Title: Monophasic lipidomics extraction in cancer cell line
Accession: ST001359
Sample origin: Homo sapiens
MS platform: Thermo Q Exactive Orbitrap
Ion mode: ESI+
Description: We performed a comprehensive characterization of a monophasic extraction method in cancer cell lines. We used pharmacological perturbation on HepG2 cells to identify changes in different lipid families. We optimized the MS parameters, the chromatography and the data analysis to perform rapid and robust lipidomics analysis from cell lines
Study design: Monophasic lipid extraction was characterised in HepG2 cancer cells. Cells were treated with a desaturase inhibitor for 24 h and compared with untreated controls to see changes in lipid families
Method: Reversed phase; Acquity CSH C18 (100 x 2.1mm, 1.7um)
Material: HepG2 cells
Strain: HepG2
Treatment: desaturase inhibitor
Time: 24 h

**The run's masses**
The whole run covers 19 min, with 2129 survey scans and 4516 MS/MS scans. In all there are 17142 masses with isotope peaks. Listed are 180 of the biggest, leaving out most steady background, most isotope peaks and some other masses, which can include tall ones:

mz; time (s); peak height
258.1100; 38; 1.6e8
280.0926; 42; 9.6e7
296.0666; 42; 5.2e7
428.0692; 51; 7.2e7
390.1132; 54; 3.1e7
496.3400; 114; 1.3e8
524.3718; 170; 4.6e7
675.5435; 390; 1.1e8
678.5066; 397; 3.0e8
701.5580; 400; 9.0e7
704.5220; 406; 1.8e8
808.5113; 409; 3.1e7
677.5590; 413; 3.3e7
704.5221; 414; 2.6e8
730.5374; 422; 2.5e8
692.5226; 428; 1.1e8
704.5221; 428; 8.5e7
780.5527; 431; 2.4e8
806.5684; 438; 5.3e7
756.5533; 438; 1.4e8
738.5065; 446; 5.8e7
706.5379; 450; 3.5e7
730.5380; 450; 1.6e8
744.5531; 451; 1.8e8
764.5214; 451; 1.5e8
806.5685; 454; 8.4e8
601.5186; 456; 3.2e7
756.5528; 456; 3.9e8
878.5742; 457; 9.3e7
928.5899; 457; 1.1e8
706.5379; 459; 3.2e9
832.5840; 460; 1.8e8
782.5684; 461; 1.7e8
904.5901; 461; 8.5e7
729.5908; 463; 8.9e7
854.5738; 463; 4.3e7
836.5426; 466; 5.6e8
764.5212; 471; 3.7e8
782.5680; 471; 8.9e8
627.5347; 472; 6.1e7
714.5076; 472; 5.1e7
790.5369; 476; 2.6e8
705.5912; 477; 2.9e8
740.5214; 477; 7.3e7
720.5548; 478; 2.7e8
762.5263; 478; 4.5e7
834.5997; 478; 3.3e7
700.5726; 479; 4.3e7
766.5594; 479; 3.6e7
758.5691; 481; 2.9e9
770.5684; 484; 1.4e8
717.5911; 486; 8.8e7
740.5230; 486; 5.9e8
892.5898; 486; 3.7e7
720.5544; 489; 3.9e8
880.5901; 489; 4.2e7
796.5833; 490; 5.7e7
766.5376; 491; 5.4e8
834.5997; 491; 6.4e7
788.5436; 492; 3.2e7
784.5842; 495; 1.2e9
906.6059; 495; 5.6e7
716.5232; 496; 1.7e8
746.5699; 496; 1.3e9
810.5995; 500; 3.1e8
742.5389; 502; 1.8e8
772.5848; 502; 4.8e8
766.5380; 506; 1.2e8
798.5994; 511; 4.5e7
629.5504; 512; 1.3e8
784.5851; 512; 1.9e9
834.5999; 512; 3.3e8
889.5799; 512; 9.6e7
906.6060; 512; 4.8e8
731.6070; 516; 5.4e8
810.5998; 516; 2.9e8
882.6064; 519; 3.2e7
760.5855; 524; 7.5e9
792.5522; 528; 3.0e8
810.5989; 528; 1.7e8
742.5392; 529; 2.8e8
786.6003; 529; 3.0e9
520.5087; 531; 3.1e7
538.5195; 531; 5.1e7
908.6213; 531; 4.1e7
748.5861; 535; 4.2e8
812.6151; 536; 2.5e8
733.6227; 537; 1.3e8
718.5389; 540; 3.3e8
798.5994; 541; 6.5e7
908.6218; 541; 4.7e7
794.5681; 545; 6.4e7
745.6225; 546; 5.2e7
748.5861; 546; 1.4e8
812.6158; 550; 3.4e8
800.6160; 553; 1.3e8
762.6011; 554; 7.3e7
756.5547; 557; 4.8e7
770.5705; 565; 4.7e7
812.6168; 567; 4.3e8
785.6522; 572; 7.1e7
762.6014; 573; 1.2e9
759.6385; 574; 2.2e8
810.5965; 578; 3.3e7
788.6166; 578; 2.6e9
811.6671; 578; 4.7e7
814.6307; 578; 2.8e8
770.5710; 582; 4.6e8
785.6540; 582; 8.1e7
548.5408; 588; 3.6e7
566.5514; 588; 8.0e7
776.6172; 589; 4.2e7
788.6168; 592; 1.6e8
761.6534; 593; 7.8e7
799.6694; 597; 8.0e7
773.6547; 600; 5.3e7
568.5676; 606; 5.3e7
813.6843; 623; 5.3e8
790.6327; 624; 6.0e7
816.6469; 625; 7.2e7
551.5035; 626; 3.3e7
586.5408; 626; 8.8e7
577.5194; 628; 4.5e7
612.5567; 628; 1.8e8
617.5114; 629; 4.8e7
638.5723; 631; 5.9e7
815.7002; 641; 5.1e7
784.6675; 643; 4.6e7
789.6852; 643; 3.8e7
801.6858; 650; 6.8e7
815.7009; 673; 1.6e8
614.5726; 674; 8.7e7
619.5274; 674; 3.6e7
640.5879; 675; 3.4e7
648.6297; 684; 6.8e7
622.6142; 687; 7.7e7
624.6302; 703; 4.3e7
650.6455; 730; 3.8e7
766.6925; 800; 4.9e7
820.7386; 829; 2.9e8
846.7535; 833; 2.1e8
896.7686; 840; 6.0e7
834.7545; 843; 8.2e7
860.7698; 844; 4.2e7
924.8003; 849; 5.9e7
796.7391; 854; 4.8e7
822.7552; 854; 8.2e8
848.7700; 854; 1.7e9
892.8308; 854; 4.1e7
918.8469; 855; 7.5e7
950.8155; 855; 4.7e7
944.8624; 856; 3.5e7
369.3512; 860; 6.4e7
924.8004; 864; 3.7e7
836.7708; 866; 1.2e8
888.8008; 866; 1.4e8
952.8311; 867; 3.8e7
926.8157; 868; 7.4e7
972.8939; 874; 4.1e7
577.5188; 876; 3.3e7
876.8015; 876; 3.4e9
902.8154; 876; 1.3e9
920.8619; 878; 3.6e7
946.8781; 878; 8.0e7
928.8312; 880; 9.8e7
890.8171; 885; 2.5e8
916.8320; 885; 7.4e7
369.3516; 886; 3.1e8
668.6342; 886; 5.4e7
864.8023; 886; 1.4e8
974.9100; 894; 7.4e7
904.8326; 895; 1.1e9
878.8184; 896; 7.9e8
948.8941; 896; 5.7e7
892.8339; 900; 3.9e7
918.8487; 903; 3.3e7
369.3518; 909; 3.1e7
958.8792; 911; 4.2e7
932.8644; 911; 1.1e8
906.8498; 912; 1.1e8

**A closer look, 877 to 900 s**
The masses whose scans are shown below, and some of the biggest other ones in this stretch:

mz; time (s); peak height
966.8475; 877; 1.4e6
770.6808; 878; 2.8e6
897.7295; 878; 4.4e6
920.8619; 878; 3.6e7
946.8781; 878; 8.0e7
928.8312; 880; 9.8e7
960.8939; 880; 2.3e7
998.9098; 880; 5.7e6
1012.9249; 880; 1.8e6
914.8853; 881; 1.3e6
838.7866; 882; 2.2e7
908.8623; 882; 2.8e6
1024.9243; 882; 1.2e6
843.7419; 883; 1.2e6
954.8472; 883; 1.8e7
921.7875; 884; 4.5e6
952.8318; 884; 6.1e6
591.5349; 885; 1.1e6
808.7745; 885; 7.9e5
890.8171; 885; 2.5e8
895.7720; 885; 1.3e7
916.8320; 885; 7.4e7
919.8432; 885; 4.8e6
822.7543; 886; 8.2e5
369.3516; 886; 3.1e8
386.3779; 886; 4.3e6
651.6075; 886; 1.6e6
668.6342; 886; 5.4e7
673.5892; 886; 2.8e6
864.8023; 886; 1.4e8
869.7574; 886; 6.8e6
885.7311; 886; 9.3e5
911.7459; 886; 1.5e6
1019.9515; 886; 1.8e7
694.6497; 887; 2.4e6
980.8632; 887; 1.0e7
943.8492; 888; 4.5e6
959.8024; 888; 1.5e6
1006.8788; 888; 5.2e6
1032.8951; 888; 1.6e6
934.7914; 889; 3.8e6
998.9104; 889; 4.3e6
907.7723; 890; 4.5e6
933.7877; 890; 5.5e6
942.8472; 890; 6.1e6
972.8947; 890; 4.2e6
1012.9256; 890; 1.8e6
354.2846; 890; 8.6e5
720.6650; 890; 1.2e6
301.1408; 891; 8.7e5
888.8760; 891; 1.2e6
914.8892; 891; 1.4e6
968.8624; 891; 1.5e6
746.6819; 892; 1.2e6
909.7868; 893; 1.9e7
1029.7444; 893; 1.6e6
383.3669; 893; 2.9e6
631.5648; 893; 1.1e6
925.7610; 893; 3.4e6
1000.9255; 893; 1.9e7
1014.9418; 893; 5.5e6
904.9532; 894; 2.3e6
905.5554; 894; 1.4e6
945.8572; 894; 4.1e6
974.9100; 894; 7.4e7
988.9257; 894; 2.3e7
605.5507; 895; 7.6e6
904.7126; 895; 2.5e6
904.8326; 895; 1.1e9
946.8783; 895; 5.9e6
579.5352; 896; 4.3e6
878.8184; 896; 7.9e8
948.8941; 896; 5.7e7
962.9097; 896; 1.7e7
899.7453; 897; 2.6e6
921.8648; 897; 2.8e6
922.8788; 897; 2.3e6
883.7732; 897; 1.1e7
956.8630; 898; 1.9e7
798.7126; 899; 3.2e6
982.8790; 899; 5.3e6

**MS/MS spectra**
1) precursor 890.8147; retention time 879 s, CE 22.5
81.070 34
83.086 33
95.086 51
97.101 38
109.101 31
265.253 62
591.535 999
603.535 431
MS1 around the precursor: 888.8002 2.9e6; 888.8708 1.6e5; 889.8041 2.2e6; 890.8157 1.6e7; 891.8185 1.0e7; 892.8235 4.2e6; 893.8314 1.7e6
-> Lipid: TG 53:2 (C56H104O6, [M+NH4]+).
Assigned peaks:
95.086 = C7H11+
265.253 = C18H33O+
591.535 = C38H71O4+
603.535 = C39H71O4+

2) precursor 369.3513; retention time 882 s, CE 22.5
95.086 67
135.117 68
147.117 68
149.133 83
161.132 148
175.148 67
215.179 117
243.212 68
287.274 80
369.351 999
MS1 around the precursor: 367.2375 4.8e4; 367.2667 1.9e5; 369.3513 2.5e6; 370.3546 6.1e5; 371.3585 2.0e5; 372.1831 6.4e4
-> Composition C27H45+; not identified further. Confidence 1.00. Class: Steroids and steroid derivatives.
Assigned peaks:
95.086 = C7H11+
135.117 = C10H15+
147.117 = C11H15+
149.133 = C11H17+
161.132 = C12H17+
175.148 = C13H19+
215.179 = C16H23+
243.212 = C18H27+
287.274 = C21H35+ (C6H10 lost)
369.351 = C27H45+ (precursor)

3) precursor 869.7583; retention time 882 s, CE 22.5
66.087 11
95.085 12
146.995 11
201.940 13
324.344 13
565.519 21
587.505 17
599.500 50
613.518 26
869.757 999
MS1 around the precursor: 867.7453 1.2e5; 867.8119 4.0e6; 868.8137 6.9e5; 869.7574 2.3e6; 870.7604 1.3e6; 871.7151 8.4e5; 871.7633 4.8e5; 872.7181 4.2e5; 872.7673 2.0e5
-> Ion formula probably C56H101O6+.
Assigned peaks:
95.085 = C7H11+
565.519 = C36H69O4+
587.505 = C38H67O4+
599.500 = C39H67O4+
613.518 = C40H69O4+
869.757 = C56H101O6+ (precursor)

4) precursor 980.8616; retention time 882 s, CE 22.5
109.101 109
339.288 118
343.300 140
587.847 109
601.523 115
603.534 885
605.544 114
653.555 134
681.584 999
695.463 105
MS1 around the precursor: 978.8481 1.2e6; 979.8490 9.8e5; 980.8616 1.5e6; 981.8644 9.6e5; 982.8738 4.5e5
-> [M+NH4]+ of TG 60:6, C63H110O6 (rule-based lipid annotation).
Assigned peaks:
109.101 = C8H13+
339.288 = C21H39O3+
343.300 = C24H39O+
603.534 = C39H71O4+
681.584 = C45H77O4+

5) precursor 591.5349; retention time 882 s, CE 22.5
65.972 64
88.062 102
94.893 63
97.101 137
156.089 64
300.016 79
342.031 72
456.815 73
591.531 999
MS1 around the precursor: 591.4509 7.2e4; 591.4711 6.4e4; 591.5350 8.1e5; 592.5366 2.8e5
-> Comes out with scan 1, whose fragments include this mass, so it may be a piece broken off in the ion source. Going by this scan only: Ion formula probably C38H71O4+. This scan alone may not settle the call.

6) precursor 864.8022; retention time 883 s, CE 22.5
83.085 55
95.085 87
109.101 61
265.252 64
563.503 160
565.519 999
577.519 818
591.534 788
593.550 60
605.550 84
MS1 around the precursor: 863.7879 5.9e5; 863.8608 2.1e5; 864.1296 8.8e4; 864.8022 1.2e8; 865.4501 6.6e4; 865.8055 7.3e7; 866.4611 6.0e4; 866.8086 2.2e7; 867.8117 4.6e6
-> [M+NH4]+ of TG 51:1, C54H102O6 (rule-based lipid annotation).
Assigned peaks:
83.085 = C6H11+
95.085 = C7H11+
109.101 = C8H13+
265.252 = C18H33O+
563.503 = C36H67O4+
565.519 = C36H69O4+
577.519 = C37H69O4+
591.534 = C38H71O4+
593.550 = C38H73O4+
605.550 = C39H73O4+

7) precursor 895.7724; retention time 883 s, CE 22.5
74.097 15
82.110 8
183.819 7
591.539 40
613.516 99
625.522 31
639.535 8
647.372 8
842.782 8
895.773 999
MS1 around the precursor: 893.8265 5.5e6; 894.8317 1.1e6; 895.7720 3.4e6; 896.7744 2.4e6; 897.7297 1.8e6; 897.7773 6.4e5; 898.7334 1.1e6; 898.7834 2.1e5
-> Elutes with scan 1, and the two masses fit one molecule, C56H104O6, as [M+NH4]+ there and [M+Na]+ here. That would make the ion C56H104NaO6+.
Assigned peaks:
639.535 = C40H72NaO4+
895.773 = C56H104NaO6+ (precursor)

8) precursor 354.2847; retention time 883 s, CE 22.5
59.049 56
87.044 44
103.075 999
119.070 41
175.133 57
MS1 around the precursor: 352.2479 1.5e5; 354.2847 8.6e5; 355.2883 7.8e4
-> C17H40NO6+; most likely C17H36O6 as [M+NH4]+. No structure assigned. Confidence 0.93. Class: Organooxygen compounds.
Ranked candidates for C17H36O6 [M+NH4]+:
CCCCOCCOCCOCOCCOCCOCCCC: 24%
something else: 76%
Assigned peaks:
59.049 = C3H7O+
87.044 = C4H7O2+
103.075 = C5H11O2+
119.070 = C5H11O3+
175.133 = C9H19O3+

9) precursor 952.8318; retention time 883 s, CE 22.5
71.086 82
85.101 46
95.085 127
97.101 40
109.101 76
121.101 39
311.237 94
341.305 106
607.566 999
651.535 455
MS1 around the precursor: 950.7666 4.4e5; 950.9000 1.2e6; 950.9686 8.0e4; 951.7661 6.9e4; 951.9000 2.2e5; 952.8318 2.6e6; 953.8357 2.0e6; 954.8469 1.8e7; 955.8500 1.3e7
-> Lipid: TG 58:6 (C61H106O6, [M+NH4]+).
Assigned peaks:
71.086 = C5H11+
85.101 = C6H13+
95.085 = C7H11+
109.101 = C8H13+
311.237 = C22H31O+
341.305 = C21H41O3+
607.566 = C39H75O4+
651.535 = C43H71O4+

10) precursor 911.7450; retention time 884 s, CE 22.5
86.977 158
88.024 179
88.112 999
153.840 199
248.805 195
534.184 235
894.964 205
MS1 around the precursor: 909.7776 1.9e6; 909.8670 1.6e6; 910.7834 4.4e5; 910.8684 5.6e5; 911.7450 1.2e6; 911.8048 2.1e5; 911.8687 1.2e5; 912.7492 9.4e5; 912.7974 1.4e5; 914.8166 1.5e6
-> Elutes with scan 1, and together they fit one molecule, C56H104O6, as [M+NH4]+ there and [M+K]+ here. That would make the ion C56H104KO6+.

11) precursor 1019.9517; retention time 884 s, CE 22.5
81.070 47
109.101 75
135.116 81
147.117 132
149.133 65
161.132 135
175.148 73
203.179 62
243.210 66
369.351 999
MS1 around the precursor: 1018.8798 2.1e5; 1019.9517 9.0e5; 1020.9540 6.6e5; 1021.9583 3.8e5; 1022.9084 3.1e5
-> Small ions: 161.132 C12H17+, 149.133 C11H17+, 147.117 C11H15+, 135.116 C10H15+, 109.101 C8H13+.

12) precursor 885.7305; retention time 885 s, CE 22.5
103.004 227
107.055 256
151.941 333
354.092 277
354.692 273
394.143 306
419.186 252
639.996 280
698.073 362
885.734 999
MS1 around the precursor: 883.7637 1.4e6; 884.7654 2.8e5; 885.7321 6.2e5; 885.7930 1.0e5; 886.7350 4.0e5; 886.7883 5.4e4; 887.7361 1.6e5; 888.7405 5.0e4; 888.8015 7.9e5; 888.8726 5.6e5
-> Appears at about the same time as scan 6, and together they fit one molecule, C54H102O6, as [M+NH4]+ there and [M+K]+ here. So this ion is probably C54H102KO6+.

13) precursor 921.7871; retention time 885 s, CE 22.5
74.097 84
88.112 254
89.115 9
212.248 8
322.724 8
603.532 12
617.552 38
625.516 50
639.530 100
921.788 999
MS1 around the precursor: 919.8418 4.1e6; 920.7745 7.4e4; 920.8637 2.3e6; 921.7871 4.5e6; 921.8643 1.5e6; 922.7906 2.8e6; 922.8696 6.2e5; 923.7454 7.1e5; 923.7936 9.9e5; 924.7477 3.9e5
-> Composition C58H106NaO6+; not identified further. This ion alone may not settle the call.

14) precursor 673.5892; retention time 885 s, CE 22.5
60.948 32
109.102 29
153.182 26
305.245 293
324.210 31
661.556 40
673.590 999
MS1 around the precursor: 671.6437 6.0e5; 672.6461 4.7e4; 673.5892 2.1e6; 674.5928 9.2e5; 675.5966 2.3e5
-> Likely the lipid CE 18:1 (C45H78O2, [M+Na]+). This ion alone may not settle the call. Confidence 0.79.
Assigned peaks:
109.102 = C8H13+
305.245 = C18H34NaO2+
673.590 = C45H78NaO2+ (precursor)

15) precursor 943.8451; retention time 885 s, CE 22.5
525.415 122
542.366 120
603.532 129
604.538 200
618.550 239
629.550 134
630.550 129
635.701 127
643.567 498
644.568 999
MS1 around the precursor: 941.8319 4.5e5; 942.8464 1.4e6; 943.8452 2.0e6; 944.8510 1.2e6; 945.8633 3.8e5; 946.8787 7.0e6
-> Ion formula probably C59H111N2O6+. This ion alone may not settle the call. Confidence 0.59.
Assigned peaks:
525.415 = C31H57O6+
643.567 = C42H75O4+

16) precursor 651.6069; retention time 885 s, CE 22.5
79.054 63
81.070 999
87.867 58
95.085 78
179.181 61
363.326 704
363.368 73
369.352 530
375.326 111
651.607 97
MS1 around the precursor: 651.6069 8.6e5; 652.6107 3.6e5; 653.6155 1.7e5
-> Comes out with scan 14, and the two masses fit one molecule, C45H78O2, as [M+Na]+ there and [M+H]+ here. The ion is then C45H79O2+.
Assigned peaks:
79.054 = C6H7+
81.070 = C6H9+
95.085 = C7H11+
363.326 = C24H43O2+
369.352 = C27H45+
375.326 = C25H43O2+
651.607 = C45H79O2+ (precursor)

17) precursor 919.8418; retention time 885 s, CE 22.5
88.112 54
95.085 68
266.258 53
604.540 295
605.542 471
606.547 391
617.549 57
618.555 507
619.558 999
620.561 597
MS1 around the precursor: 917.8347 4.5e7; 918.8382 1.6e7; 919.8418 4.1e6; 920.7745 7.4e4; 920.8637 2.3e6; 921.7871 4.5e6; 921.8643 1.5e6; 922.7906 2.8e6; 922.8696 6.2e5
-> Composition C57H111N2O6+; not identified further. This ion alone may not settle the call. Confidence 0.90.
Assigned peaks:
88.112 = C5H14N+
95.085 = C7H11+
606.547 = C38H72NO4+
620.561 = C39H74NO4+

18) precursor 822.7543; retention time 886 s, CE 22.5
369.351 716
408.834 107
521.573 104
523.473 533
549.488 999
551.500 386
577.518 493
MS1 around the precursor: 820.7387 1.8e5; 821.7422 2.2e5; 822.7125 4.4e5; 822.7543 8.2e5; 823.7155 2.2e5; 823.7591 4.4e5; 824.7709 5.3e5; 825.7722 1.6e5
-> Level 3: TG 48:1 | C51H96O6 | [M+NH4]+.
Assigned peaks:
369.351 = C27H45+
523.473 = C33H63O4+
549.488 = C35H65O4+
551.500 = C35H67O4+
577.518 = C37H69O4+

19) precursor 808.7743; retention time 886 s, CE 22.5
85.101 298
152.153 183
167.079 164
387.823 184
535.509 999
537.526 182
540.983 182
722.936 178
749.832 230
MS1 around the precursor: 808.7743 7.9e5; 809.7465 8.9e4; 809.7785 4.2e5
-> C51H102NO5+; most likely C51H98O5 as [M+NH4]+. No structure assigned. Confidence 0.81.
Assigned peaks:
85.101 = C6H13+
535.509 = C35H67O3+
537.526 = C35H69O3+

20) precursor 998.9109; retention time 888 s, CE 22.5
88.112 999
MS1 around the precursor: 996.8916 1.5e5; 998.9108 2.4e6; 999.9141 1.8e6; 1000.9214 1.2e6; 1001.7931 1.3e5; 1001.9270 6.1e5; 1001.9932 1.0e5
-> Ion formula probably C64H120NO6+. Confidence 0.72.

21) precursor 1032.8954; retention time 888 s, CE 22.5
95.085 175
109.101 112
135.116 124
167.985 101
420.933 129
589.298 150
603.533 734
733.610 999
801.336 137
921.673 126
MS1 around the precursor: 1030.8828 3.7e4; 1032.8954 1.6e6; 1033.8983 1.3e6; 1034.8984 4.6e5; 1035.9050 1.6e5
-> Ion formula probably C67H118NO6+.
Assigned peaks:
95.085 = C7H11+
109.101 = C8H13+
135.116 = C10H15+
603.533 = C39H71O4+
733.610 = C49H81O4+

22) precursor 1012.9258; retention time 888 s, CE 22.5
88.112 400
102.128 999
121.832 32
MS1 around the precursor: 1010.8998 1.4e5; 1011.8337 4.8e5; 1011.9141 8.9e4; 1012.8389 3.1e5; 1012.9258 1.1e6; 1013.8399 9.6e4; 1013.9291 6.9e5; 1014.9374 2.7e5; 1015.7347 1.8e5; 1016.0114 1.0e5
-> Ion formula probably C65H122NO6+. This scan alone may not settle the call. Confidence 0.70.

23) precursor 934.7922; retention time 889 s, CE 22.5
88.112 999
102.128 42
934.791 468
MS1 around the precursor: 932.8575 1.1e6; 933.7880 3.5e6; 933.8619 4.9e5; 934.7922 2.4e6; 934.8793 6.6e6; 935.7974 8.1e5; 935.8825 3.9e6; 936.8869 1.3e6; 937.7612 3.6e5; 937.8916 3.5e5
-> Ion formula probably C60H104NO6+. This scan alone may not settle the call. Confidence 0.77. The spectrum may be mixed.

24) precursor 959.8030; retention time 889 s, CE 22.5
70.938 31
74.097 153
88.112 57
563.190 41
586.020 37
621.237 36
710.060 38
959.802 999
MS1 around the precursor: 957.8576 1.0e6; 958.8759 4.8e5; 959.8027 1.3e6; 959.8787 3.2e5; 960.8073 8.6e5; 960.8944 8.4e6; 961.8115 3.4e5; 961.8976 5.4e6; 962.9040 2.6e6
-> Composition C61H108NaO6+; not identified further. This ion alone may not settle the call.

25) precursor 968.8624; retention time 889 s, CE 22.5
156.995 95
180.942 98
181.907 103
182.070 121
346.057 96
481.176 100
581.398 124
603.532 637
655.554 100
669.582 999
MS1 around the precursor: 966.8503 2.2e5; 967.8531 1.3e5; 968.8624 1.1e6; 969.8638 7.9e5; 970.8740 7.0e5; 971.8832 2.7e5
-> C62H114NO6+; most likely C62H110O6 as [M+NH4]+. No structure assigned. Confidence 0.80. Class: Glycerolipids.
Assigned peaks:
603.532 = C39H71O4+
655.554 = C42H73NO4+•
669.582 = C44H77O4+

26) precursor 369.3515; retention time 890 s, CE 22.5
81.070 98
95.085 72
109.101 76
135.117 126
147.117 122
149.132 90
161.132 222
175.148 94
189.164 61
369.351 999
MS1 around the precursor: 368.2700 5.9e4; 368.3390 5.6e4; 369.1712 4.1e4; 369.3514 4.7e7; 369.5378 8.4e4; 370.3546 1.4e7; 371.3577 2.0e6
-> Composition C27H45+; not identified further. Confidence 1.00. Class: Steroids and steroid derivatives. May be an in-source fragment.
Assigned peaks:
81.070 = C6H9+
95.085 = C7H11+
109.101 = C8H13+
135.117 = C10H15+
147.117 = C11H15+
149.132 = C11H17+
161.132 = C12H17+
175.148 = C13H19+
189.164 = C14H21+
369.351 = C27H45+ (precursor)

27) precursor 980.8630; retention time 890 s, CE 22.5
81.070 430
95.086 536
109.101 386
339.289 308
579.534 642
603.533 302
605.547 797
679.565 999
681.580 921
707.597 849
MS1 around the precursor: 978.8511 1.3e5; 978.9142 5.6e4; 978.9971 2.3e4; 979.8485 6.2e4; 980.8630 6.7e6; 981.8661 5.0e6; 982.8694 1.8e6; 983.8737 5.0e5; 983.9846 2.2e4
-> Lipid: TG 60:6 (C63H110O6, [M+NH4]+).
Assigned peaks:
81.070 = C6H9+
95.086 = C7H11+
109.101 = C8H13+
339.289 = C21H39O3+
579.534 = C37H71O4+
603.533 = C39H71O4+
605.547 = C39H73O4+
679.565 = C45H75O4+
681.580 = C45H77O4+
707.597 = C47H79O4+

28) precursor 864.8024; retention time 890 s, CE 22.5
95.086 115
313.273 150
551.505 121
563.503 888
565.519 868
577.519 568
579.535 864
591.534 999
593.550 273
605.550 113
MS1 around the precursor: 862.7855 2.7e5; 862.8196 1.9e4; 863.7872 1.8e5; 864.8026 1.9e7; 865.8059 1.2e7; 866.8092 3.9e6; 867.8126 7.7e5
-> Level 3: TG 51:1 | C54H102O6 | [M+NH4]+.
Assigned peaks:
95.086 = C7H11+
313.273 = C19H37O3+
551.505 = C35H67O4+
563.503 = C36H67O4+
565.519 = C36H69O4+
577.519 = C37H69O4+
579.535 = C37H71O4+
591.534 = C38H71O4+
593.550 = C38H73O4+
605.550 = C39H73O4+

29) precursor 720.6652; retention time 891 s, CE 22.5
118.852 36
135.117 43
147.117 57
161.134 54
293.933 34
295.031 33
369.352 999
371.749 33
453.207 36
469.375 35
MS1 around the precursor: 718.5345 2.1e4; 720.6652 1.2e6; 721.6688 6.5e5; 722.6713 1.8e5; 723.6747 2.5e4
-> CE 22:3, C49H82O2, [M+NH4]+; cholesteryl ester by its class-specific fragments.
Assigned peaks:
135.117 = C10H15+
147.117 = C11H15+
369.352 = C27H45+

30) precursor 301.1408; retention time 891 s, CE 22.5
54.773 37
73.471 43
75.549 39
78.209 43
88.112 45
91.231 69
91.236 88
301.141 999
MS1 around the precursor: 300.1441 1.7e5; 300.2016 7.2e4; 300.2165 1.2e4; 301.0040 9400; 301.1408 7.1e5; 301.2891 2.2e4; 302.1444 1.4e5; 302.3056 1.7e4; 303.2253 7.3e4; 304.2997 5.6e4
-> Composition C16H22NaO4+; not identified further. This ion alone may not settle the call.

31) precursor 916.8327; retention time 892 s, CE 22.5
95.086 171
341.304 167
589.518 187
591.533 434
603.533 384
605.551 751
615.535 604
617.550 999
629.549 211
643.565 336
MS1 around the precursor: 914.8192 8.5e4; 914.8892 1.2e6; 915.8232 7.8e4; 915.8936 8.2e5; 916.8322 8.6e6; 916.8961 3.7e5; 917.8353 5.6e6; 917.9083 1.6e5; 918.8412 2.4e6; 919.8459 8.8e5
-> [M+NH4]+ of TG 55:3, C58H106O6 (rule-based lipid annotation).
Assigned peaks:
95.086 = C7H11+
341.304 = C21H41O3+
589.518 = C38H69O4+
591.533 = C38H71O4+
603.533 = C39H71O4+
605.551 = C39H73O4+
615.535 = C40H71O4+
617.550 = C40H73O4+
629.549 = C41H73O4+
643.565 = C42H75O4+

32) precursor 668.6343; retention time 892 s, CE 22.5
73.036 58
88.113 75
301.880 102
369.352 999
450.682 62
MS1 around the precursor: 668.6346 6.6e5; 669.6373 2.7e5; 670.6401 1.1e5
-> Comes out with scan 14, and together they fit one molecule, C45H78O2, as [M+Na]+ there and [M+NH4]+ here. CE 18:1, C45H78O2, [M+NH4]+; cholesteryl ester by its class-specific fragments.
Assigned peaks:
88.113 = C5H14N+
369.352 = C27H45+

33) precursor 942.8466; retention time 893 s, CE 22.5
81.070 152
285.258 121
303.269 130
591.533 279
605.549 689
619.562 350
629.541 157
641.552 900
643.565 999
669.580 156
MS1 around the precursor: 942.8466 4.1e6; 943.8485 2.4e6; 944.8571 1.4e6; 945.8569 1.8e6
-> triacylglycerol; TG 57:4; C60H108O6; [M+NH4]+.
Assigned peaks:
81.070 = C6H9+
285.258 = C21H33+
303.269 = C21H35O+
591.533 = C38H71O4+
605.549 = C39H73O4+
619.562 = C40H75O4+
629.541 = C40H71NO4+•
641.552 = C42H73O4+
643.565 = C42H75O4+
669.580 = C44H77O4+

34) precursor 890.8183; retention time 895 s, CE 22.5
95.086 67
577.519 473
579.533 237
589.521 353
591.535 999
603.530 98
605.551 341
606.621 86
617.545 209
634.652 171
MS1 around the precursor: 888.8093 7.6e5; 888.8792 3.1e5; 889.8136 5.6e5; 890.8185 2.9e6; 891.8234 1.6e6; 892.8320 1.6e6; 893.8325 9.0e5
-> Lipid: TG 53:2 (C56H104O6, [M+NH4]+).
Assigned peaks:
95.086 = C7H11+
577.519 = C37H69O4+
579.533 = C37H71O4+
589.521 = C38H69O4+
591.535 = C38H71O4+
605.551 = C39H73O4+
606.621 = C40H80NO2+
634.652 = C42H84NO2+

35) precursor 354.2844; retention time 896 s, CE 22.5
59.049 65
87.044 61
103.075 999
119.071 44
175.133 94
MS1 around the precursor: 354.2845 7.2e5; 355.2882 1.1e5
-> C17H40NO6+; most likely C17H36O6 as [M+NH4]+. No structure assigned. Confidence 0.93.
Ranked candidates for C17H36O6 [M+NH4]+:
CCCCOCCOCCOCOCCOCCOCCCC: 24%
something else: 76%
Assigned peaks:
59.049 = C3H7O+
87.044 = C4H7O2+
103.075 = C5H11O2+
119.071 = C5H11O3+
175.133 = C9H19O3+

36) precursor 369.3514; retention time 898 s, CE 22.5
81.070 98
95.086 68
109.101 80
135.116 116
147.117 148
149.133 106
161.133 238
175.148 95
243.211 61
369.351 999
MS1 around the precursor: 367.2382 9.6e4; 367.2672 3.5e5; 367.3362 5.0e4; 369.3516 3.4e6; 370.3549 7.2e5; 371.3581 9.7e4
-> Composition C27H45+; not identified further. Confidence 1.00. Class: Steroids and steroid derivatives.
Assigned peaks:
81.070 = C6H9+
95.086 = C7H11+
109.101 = C8H13+
135.116 = C10H15+
147.117 = C11H15+
149.133 = C11H17+
161.133 = C12H17+
175.148 = C13H19+
243.211 = C18H27+
369.351 = C27H45+ (precursor)

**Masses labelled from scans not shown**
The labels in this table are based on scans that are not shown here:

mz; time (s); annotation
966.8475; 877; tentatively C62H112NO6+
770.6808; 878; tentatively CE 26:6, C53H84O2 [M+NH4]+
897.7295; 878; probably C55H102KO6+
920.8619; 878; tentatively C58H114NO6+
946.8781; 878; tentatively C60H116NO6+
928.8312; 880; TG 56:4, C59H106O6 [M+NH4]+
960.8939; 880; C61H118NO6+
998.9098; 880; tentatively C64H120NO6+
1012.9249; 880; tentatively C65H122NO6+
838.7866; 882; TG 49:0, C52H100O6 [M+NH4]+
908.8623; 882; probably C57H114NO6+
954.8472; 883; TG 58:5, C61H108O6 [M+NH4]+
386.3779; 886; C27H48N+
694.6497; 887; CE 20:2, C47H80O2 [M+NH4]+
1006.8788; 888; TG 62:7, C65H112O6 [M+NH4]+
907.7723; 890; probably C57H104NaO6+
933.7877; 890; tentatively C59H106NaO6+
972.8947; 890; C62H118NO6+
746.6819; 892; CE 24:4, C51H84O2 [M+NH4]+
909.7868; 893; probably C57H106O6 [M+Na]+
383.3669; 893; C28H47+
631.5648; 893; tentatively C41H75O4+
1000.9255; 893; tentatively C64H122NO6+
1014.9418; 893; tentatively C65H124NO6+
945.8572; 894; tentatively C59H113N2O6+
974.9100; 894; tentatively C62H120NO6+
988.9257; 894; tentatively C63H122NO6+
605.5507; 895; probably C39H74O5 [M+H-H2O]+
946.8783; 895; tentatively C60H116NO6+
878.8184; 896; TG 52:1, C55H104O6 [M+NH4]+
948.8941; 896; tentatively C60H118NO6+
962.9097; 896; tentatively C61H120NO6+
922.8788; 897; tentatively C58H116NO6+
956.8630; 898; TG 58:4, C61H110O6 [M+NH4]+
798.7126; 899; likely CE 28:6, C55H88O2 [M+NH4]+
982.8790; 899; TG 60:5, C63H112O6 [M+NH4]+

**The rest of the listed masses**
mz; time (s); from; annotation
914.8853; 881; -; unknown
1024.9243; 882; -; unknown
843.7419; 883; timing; probably [M+Na]+ of the molecule that gives 838.7866 (TG 49:0)
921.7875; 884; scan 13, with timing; probably [M+Na]+ of the molecule that gives 916.8320 (TG 55:3)
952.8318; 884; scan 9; TG 58:6, C61H106O6 [M+NH4]+
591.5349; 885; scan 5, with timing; C38H71O4+, probably an in-source fragment of the molecule that gives 890.8171 (TG 53:2)
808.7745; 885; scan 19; probably C51H98O5 [M+NH4]+
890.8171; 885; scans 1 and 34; TG 53:2, C56H104O6 [M+NH4]+
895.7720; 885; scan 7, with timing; probably [M+Na]+ of the molecule that gives 890.8171 (TG 53:2)
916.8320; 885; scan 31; TG 55:3, C58H106O6 [M+NH4]+
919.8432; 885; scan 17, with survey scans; probably an isotope peak of 916.8320, and not the ion that its scan alone suggests
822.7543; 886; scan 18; TG 48:1, C51H96O6 [M+NH4]+
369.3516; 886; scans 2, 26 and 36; C27H45+
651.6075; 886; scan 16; probably C45H78O2 [M+H]+
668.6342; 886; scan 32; CE 18:1, C45H78O2 [M+NH4]+
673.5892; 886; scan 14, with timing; probably [M+Na]+ of the molecule that gives 668.6342 (CE 18:1)
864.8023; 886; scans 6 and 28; TG 51:1, C54H102O6 [M+NH4]+
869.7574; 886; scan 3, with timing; tentatively C56H101O6+, though it may just be [M+Na]+ of the molecule that gives 864.8023 (TG 51:1)
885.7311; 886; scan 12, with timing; probably [M+K]+ of the molecule that gives 864.8023 (TG 51:1)
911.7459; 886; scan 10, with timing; probably [M+K]+ of the molecule that gives 890.8171 (TG 53:2)
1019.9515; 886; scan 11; unknown
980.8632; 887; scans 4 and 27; TG 60:6, C63H110O6 [M+NH4]+
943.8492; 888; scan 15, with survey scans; probably an isotope peak of 942.8472, and not the ion that its scan alone suggests
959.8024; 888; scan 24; probably C61H108NaO6+
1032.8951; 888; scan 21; tentatively C67H118NO6+
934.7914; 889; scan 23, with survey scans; probably an isotope peak of 933.7877, and not the ion that its scan alone suggests
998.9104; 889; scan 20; tentatively C64H120NO6+
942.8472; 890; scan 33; TG 57:4, C60H108O6 [M+NH4]+
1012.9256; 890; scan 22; tentatively C65H122NO6+
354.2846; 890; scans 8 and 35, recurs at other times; probably C17H36O6 [M+NH4]+ (perhaps background, or a peak's tail)
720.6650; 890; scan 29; CE 22:3, C49H82O2 [M+NH4]+
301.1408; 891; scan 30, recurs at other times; probably C16H22NaO4+ (perhaps background, or a peak's tail)
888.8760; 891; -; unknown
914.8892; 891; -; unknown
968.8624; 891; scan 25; probably C62H110O6 [M+NH4]+
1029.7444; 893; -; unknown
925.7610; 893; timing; probably [M+K]+ of the molecule that gives 909.7868 (C57H106O6)
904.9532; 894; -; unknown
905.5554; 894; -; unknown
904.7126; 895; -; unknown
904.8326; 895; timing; probably [M+NH4]+ of the molecule that gives 909.7868 (C57H106O6)
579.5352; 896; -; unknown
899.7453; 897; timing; probably [M+K]+ of the molecule that gives 878.8184 (TG 52:1)
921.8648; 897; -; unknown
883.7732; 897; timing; probably [M+Na]+ of the molecule that gives 878.8184 (TG 52:1)

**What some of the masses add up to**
- At 882 s, 2 masses probably come from one molecule, TG 49:0 (C52H100O6): 838.7866 [M+NH4]+ and 843.7419 [M+Na]+.
- At 885 s, 4 masses probably come from one molecule, TG 53:2 (C56H104O6): 890.8171 [M+NH4]+, 895.7720 [M+Na]+, 911.7459 [M+K]+ and 591.5349 fragment.
- At 885 s, 2 masses probably come from one molecule, TG 55:3 (C58H106O6): 916.8320 [M+NH4]+ and 921.7875 [M+Na]+.
- At 886 s, 2 masses probably come from one molecule, TG 51:1 (C54H102O6): 864.8023 [M+NH4]+ and 885.7311 [M+K]+.
- At 886 s, 2 masses probably come from one molecule, CE 18:1 (C45H78O2): 668.6342 [M+NH4]+ and 673.5892 [M+Na]+.
- At 893 s, 3 masses probably come from one molecule, C57H106O6: 909.7868 [M+Na]+, 904.8326 [M+NH4]+ and 925.7610 [M+K]+.
- At 896 s, 3 masses probably come from one molecule, TG 52:1 (C55H104O6): 878.8184 [M+NH4]+, 883.7732 [M+Na]+ and 899.7453 [M+K]+.